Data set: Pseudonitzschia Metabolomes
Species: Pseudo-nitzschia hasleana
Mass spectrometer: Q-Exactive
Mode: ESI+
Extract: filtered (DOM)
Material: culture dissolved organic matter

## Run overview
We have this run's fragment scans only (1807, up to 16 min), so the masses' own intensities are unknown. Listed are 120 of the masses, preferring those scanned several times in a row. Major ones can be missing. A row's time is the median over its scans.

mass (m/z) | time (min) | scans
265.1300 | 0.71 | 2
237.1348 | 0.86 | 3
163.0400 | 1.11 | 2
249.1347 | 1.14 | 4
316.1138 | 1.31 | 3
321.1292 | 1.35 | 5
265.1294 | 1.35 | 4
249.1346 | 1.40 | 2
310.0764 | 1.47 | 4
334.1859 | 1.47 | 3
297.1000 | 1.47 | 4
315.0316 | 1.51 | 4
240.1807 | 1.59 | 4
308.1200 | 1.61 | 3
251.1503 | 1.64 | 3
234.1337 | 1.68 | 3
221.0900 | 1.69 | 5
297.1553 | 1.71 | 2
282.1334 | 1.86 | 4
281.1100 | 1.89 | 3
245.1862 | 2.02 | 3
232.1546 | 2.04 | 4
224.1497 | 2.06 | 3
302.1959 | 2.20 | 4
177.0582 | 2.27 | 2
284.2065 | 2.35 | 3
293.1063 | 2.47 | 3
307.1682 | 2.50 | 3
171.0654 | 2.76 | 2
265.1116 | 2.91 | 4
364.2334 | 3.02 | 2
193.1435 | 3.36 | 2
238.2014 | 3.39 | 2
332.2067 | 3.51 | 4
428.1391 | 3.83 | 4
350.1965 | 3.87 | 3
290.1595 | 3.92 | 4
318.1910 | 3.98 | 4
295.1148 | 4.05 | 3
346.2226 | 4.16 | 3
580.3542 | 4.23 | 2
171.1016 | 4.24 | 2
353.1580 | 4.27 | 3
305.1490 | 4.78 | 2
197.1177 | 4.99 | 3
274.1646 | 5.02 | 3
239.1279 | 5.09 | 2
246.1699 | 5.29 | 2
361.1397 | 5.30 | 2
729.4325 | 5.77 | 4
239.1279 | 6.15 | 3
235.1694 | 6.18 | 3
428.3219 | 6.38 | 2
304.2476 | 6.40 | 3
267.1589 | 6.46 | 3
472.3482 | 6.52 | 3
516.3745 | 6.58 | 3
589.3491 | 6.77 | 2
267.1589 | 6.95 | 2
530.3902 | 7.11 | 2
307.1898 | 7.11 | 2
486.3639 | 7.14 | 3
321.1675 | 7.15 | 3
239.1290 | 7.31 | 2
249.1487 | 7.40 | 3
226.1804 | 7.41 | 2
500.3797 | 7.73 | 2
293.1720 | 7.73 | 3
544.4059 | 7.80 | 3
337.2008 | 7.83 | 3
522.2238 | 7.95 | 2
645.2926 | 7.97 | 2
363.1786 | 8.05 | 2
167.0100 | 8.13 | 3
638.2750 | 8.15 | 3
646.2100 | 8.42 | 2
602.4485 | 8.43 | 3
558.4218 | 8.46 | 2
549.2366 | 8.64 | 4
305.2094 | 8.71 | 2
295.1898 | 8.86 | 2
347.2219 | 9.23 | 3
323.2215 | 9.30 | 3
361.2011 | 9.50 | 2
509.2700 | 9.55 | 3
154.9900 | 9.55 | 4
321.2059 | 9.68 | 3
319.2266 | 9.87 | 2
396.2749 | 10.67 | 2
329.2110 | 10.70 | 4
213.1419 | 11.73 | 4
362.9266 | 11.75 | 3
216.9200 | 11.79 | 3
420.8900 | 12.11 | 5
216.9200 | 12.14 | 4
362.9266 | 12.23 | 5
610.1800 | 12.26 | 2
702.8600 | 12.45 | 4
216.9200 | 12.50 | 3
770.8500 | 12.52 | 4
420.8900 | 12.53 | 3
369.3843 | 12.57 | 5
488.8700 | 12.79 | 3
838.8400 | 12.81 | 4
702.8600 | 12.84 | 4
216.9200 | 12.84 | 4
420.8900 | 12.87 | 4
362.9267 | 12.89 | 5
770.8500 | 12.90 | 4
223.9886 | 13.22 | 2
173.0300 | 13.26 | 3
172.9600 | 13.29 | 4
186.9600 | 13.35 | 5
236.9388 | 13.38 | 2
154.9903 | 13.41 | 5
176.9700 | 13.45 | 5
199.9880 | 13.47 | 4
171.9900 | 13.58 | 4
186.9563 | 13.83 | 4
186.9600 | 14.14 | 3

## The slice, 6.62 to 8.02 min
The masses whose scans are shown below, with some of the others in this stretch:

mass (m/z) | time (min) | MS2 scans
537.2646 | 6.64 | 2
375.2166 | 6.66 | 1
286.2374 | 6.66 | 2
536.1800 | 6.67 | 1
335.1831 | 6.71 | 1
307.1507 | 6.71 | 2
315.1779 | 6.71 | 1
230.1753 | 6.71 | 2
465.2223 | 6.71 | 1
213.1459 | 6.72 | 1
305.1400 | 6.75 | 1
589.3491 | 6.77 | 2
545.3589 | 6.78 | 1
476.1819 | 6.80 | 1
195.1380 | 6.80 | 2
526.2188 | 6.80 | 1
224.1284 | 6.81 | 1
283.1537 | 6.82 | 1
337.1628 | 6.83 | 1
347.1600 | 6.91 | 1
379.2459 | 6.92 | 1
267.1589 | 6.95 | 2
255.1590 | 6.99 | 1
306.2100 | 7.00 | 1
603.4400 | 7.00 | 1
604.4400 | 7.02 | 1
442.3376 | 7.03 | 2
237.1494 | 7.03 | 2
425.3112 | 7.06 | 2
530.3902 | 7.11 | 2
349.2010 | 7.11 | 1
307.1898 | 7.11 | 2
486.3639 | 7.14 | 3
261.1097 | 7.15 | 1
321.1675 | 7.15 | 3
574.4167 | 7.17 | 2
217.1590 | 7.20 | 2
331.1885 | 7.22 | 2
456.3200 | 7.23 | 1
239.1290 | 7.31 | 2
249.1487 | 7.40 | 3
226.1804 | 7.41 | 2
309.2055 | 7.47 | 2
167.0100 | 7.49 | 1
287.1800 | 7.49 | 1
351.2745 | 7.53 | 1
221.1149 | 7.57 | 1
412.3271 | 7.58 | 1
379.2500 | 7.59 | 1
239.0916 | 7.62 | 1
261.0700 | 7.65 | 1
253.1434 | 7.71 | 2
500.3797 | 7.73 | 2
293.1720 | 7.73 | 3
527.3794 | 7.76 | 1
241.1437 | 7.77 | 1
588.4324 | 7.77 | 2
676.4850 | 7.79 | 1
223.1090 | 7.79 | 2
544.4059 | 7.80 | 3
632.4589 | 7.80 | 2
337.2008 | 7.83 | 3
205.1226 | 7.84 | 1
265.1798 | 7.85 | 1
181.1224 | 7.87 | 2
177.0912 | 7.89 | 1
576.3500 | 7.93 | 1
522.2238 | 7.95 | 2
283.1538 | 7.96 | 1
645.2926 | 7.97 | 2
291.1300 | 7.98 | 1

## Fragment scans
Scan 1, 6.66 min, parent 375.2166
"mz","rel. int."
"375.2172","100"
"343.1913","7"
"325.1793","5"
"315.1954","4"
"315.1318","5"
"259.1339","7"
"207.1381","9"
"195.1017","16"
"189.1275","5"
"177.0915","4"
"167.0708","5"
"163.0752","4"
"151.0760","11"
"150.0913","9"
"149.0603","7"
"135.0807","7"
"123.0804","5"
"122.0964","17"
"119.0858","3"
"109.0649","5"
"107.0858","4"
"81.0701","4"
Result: Likely formula C22H30O5 ([M+H]+, ion C22H31O5+). Estimated probability 0.79.

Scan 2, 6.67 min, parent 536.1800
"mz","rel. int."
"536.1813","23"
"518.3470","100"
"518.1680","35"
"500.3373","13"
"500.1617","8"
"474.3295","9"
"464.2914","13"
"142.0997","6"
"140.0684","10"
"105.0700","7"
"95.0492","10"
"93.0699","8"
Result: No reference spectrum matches. No formula scored well. Fragments with one fitting formula: 105.0700 C8H9+, 95.0492 C6H7O+, 93.0699 C7H9+.

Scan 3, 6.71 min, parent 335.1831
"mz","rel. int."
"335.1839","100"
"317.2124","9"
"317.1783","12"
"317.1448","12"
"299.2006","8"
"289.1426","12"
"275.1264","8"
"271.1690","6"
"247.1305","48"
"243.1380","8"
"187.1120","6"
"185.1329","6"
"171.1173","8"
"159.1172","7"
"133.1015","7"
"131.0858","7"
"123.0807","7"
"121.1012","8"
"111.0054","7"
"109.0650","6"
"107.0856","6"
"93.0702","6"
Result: Likely formula C17H28O5 ([M+Na]+, ion C17H28NaO5+). Estimated probability 0.71.
Structure candidates for C17H28O5 [M+Na]+, most likely first:
  0.15 Arteether, CCOC1OC2OC3(C)CCC4C(C)CCC(C1C)C24OO3
  0.06 CCC1OC2OC3(C)CCC4C(C)CCC(C1(C)O)C24OO3
  0.04 CC1CCC2C(C)C(CCO)OC3OC4(C)CCC1C32OO4
  0.75 something else

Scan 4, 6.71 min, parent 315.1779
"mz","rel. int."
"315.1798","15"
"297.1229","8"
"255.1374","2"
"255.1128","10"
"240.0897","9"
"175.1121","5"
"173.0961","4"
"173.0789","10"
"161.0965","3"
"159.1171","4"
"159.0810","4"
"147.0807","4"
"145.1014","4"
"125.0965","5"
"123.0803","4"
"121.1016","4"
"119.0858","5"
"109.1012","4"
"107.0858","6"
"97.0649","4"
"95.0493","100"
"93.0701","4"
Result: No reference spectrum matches. Formula candidates: C20H27OS+ 0.18; C14H28NaO6+ 0.10. Fragments with one fitting formula: 119.0858 C9H11+, 107.0858 C8H11+, 95.0493 C6H7O+.

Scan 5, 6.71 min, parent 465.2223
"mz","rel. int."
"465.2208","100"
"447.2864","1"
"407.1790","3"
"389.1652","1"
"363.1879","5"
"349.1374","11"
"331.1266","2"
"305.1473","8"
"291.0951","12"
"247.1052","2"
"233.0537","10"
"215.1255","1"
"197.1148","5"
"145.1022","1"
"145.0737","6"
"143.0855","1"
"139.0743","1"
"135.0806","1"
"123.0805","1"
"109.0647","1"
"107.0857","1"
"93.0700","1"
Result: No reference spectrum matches. No formula scored well. Fragments with one fitting formula: 143.0855 C11H11+, 123.0805 C8H11O+, 109.0647 C7H9O+, 107.0857 C8H11+, 93.0700 C7H9+.

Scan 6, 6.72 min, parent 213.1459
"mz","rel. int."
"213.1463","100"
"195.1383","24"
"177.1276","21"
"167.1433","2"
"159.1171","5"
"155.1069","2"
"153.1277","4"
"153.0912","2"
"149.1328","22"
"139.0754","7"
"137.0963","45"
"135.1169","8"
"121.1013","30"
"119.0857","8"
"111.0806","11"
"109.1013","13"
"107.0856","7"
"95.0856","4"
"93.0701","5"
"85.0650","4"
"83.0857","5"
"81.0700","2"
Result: Best ion formula, uncertain: C10H22NaO3+. This ion alone may not settle the call.

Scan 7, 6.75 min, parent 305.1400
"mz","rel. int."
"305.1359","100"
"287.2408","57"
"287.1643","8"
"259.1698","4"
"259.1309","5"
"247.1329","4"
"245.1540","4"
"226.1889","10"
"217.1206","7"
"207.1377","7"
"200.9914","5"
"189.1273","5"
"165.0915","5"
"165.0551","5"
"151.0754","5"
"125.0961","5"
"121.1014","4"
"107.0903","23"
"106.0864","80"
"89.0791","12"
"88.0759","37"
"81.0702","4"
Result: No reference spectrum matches. No formula scored well. Fragments with one fitting formula: 165.0915 C10H13O2+, 125.0961 C8H13O+, 88.0759 C4H10NO+, 81.0702 C6H9+.

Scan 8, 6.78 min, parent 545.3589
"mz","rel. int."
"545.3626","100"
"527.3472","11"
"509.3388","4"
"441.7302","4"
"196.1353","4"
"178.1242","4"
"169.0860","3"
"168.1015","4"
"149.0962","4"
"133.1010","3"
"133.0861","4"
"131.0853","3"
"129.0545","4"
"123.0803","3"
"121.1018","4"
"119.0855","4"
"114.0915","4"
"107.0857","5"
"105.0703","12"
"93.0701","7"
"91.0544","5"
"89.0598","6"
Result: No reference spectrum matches. No formula scored well. Precursor loses H2O to 527.3472, 2 H2O to 509.3388. Fragments with one fitting formula: 107.0857 C8H11+, 105.0703 C8H9+, 93.0701 C7H9+, 91.0544 C7H7+, 89.0598 C4H9O2+.

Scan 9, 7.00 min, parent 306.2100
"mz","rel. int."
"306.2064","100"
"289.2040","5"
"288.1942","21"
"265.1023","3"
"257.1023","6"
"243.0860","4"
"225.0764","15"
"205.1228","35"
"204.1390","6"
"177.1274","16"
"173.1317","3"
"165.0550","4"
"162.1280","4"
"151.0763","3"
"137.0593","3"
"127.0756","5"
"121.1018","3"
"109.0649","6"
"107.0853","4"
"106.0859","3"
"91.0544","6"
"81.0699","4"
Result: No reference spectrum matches. No formula scored well. Fragments with one fitting formula: 106.0859 C4H12NO2+, 91.0544 C7H7+, 81.0699 C6H9+.

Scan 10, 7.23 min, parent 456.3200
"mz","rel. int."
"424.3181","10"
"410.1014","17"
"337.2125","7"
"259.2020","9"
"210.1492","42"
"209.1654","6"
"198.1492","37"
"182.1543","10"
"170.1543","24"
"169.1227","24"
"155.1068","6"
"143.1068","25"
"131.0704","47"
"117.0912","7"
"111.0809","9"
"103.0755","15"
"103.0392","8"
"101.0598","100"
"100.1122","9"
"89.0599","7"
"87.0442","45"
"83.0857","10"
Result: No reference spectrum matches. Formula candidates: C25H43N3NaO3+ 0.09. Fragments with one fitting formula: 170.1543 C10H20NO+, 143.1068 C8H15O2+, 131.0704 C6H11O3+, 101.0598 C5H9O2+, 87.0442 C4H7O2+.

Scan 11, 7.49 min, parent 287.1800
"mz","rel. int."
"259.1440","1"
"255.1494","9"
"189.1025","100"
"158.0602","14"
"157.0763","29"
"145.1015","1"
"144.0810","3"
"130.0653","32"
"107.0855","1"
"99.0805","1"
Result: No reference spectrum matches. No formula scored well.

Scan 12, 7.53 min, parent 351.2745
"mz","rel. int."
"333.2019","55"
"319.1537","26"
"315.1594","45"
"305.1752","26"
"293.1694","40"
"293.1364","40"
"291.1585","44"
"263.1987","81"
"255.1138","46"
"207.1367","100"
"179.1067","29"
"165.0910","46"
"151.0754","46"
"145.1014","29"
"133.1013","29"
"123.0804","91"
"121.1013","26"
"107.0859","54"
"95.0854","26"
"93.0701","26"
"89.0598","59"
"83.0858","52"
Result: Likely formula C18H38O6 ([M+H]+, ion C18H39O6+). This scan alone may not settle the call. Estimated probability 0.84.
Structure candidates for C18H38O6 [M+H]+, most likely first:
  0.13 OCCCCCCCCCCOCCOCCOCCOCCO (in silico)
  0.03 1-[2-[2-[2-(2-hydroxyethoxy)ethoxy]ethoxy]ethoxy]decan-2-ol, CCCCCCCCC(O)COCCOCCOCCOCCO
  0.84 something else

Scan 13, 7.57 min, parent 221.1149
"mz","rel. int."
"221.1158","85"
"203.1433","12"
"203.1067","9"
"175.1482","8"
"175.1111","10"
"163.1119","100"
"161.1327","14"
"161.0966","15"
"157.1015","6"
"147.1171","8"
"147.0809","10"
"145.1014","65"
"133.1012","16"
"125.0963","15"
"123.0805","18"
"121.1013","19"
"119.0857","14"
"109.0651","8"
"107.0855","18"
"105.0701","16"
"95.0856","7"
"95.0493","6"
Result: Likely formula C11H18O3 ([M+Na]+, ion C11H18NaO3+). Estimated probability 0.79.

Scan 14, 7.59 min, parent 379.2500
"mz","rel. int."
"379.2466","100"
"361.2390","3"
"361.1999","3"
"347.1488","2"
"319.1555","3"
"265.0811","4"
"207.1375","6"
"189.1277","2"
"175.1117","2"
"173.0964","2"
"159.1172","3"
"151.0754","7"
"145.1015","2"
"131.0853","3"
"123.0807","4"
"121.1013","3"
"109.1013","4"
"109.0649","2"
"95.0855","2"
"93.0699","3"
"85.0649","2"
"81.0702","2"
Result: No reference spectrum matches. No formula scored well. Precursor loses H2O to 361.2390. Fragments with one fitting formula: 159.1172 C12H15+, 123.0807 C8H11O+, 121.1013 C9H13+, 109.1013 C8H13+, 93.0699 C7H9+.

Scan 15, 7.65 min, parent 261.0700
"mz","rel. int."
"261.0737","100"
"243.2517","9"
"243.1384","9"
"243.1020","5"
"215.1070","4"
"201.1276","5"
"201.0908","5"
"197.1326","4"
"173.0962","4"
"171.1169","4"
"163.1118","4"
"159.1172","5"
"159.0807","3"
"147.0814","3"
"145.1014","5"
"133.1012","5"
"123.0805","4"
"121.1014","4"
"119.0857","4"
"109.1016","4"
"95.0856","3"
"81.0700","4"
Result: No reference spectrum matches. No formula scored well. Fragments with one fitting formula: 145.1014 C11H13+, 119.0857 C9H11+, 95.0856 C7H11+, 81.0700 C6H9+.

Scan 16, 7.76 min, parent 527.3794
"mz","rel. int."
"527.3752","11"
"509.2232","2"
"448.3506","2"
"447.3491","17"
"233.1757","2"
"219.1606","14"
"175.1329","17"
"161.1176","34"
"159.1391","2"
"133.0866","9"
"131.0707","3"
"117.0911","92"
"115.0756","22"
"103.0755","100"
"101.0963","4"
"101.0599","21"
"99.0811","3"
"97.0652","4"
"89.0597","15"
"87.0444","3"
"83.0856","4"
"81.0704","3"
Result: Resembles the [M+H]+ spectrum of PPG (8) (CC(O)COC(C)COC(C)COC(C)COC(C)COC(C)COC(C)COC(C)CO, m/z 483.3528); the precursor differs by +C2H4O. That gives C26H54O10 ([M+H]+). Treat the relationship as a lead only.

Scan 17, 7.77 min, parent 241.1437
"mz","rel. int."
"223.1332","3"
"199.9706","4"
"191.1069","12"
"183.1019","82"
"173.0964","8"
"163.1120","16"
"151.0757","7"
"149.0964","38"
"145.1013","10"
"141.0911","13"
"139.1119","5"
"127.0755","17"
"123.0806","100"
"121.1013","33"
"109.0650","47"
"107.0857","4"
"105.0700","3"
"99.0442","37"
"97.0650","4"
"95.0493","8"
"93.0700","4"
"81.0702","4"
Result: Assigned product ions: 183.1019 C10H15O3+, 149.0964 C10H13O+, 123.0806 C8H11O+, 121.1013 C9H13+, 109.0650 C7H9O+, 99.0442 C5H7O2+. Composition C13H21O4+; not identified further. Estimated probability 1.00.

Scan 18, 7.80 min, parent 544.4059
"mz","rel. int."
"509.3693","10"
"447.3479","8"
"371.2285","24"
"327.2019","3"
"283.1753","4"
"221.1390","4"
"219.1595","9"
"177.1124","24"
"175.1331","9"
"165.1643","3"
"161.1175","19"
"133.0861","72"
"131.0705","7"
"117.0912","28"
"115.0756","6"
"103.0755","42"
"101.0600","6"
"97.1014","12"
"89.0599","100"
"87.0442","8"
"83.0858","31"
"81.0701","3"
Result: Elutes with scan 16, and the two masses fit one molecule, C26H54O10, as [M+H]+ there and [M+NH4]+ here. The ion is then C26H58NO10+.
Structure candidates for C26H54O10 [M+NH4]+, most likely first:
  0.10 OCCCCCCCCCCOCCOCCOCCOCCOCCOCCOCCOCCO (in silico)
  0.04 CCCCCCCCC(O)COCCOCCOCCOCCOCCOCCOCCOCCO
  0.86 something else

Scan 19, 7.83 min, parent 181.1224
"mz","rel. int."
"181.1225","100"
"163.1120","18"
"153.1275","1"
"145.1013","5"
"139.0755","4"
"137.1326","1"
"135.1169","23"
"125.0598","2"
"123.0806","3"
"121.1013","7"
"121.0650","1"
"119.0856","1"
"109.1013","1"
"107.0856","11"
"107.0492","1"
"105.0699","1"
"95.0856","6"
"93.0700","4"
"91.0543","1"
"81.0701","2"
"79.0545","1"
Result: Level 2: Dihydroactinidiolide | C11H16O2 | [M+H]+ | CC1(C)CCCC2(C)OC(=O)C=C12

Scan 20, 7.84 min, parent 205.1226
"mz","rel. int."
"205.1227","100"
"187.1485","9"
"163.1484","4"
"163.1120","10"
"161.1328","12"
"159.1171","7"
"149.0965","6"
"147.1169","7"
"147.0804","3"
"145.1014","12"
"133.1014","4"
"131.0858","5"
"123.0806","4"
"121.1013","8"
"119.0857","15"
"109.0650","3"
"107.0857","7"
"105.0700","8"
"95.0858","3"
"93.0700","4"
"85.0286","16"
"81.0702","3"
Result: Fragment formulas: 163.1120 C11H15O+, 161.1328 C12H17+, 145.1014 C11H13+, 121.1013 C9H13+, 119.0857 C9H11+, 85.0286 C4H5O2+. Composition C13H17O2+; not identified further. Estimated probability 1.00.

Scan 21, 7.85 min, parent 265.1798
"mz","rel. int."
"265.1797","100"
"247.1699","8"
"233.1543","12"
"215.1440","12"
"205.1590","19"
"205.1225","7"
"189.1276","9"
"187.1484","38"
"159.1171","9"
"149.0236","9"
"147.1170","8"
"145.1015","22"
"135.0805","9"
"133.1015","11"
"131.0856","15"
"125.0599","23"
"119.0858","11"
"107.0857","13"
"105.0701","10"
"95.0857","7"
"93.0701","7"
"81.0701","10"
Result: Composition C16H25O3+; not identified further. Estimated probability 1.00.

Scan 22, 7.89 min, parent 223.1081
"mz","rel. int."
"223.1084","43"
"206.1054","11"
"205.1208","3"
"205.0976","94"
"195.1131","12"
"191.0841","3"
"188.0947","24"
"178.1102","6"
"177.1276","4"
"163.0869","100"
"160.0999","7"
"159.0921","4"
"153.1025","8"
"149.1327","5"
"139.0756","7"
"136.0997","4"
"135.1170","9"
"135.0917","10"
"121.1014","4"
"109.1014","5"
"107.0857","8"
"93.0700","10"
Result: Likely formula C11H14N2O3 ([M+H]+, ion C11H15N2O3+). Estimated probability 0.92.

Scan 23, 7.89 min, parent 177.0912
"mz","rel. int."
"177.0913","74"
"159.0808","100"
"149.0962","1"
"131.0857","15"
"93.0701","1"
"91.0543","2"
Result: Fragments: 159.0808 C11H11O+, 131.0857 C10H11+. Likely formula C11H12O2 ([M+H]+, ion C11H13O2+). Estimated probability 0.77.

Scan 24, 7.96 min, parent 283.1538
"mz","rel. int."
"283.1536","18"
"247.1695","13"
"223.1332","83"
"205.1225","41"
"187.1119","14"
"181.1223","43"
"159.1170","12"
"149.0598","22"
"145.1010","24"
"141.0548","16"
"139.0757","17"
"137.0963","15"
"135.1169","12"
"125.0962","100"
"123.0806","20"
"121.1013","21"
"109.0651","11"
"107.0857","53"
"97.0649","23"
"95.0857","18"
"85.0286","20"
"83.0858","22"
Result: Composition C15H23O5+; not identified further. Estimated probability 1.00.

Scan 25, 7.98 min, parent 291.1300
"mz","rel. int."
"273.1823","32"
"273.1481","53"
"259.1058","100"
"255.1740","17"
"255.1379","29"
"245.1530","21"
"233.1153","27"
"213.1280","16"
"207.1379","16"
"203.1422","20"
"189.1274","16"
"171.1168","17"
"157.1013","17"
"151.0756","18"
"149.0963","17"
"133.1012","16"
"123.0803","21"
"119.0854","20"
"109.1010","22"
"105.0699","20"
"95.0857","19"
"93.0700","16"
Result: Best ion formula, uncertain: C10H19N4O6+. This spectrum alone may not be enough to confirm it.

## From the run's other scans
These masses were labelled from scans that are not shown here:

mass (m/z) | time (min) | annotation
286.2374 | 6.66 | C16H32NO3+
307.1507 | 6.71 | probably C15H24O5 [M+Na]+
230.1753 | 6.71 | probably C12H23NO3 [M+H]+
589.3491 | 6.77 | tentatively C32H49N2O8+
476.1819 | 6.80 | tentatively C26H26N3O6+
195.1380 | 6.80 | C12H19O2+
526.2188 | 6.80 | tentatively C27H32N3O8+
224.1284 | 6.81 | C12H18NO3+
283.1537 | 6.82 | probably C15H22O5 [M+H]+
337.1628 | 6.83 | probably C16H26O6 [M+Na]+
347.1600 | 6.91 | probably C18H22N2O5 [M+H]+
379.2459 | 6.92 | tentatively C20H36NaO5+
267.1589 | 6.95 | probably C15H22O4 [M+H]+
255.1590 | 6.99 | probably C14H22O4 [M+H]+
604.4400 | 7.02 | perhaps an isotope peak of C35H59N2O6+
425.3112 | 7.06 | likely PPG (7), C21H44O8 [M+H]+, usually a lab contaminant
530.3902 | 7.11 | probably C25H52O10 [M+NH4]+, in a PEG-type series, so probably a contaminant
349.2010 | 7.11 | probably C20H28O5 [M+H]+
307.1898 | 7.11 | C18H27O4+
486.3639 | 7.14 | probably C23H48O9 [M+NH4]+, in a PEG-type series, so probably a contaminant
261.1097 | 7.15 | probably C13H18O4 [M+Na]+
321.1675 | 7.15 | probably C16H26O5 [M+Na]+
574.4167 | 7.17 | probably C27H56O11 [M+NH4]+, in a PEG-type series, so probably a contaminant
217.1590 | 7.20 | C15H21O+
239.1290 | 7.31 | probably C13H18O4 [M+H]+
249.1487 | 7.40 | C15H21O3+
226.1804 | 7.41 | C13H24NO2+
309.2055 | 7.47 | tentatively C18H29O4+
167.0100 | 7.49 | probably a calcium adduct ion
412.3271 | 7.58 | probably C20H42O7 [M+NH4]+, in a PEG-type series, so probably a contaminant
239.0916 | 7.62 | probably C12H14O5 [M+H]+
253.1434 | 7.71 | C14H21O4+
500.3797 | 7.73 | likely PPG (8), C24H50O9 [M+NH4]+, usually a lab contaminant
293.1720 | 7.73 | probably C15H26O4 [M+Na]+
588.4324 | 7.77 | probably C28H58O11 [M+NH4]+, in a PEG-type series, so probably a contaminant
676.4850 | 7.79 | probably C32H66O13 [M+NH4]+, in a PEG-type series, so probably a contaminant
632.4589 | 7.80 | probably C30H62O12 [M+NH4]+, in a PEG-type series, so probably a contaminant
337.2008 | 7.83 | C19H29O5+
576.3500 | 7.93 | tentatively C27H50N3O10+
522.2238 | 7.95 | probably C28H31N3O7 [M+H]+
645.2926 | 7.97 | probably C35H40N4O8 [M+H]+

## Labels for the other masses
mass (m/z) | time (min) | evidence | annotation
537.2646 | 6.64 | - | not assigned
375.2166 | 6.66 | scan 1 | probably C22H30O5 [M+H]+
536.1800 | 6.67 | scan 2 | not assigned
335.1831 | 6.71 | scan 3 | probably C17H28O5 [M+Na]+
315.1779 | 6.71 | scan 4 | not assigned
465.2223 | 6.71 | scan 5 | not assigned
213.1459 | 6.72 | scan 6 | tentatively C10H22NaO3+
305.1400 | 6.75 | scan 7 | not assigned
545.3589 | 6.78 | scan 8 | not assigned
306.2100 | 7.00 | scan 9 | not assigned
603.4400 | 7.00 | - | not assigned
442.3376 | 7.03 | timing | probably [M+NH4]+ of the molecule that gives 425.3112 (likely PPG (7)), usually a lab contaminant
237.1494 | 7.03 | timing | probably [M+H-H2O]+ of the molecule that gives 255.1590 (C14H22O4)
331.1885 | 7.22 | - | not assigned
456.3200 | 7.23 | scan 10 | not assigned
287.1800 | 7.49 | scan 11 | not assigned
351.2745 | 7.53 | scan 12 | probably C18H38O6 [M+H]+
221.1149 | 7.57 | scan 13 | probably C11H18O3 [M+Na]+
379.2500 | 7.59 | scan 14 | not assigned
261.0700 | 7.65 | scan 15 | not assigned
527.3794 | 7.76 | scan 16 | probably C26H54O10 [M+H]+
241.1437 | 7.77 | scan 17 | C13H21O4+
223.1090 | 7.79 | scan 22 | probably C11H14N2O3 [M+H]+
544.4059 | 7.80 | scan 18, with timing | probably [M+NH4]+ of the molecule that gives 527.3794 (C26H54O10)
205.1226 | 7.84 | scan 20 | C13H17O2+
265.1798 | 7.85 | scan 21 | C16H25O3+
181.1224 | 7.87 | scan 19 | putatively Dihydroactinidiolide, C11H16O2 [M+H]+
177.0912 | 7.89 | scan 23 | probably C11H12O2 [M+H]+
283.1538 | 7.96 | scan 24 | C15H23O5+
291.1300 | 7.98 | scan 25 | tentatively C10H19N4O6+

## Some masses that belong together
- At 6.99 min, 2 masses probably come from one molecule, C14H22O4: 255.1590 [M+H]+ and 237.1494 [M+H-H2O]+.
- At 7.06 min, 2 masses probably come from one molecule, likely PPG (7) (C21H44O8), usually a lab contaminant: 425.3112 [M+H]+ and 442.3376 [M+NH4]+.
- At 7.76 min, 2 masses probably come from one molecule, C26H54O10: 527.3794 [M+H]+ and 544.4059 [M+NH4]+.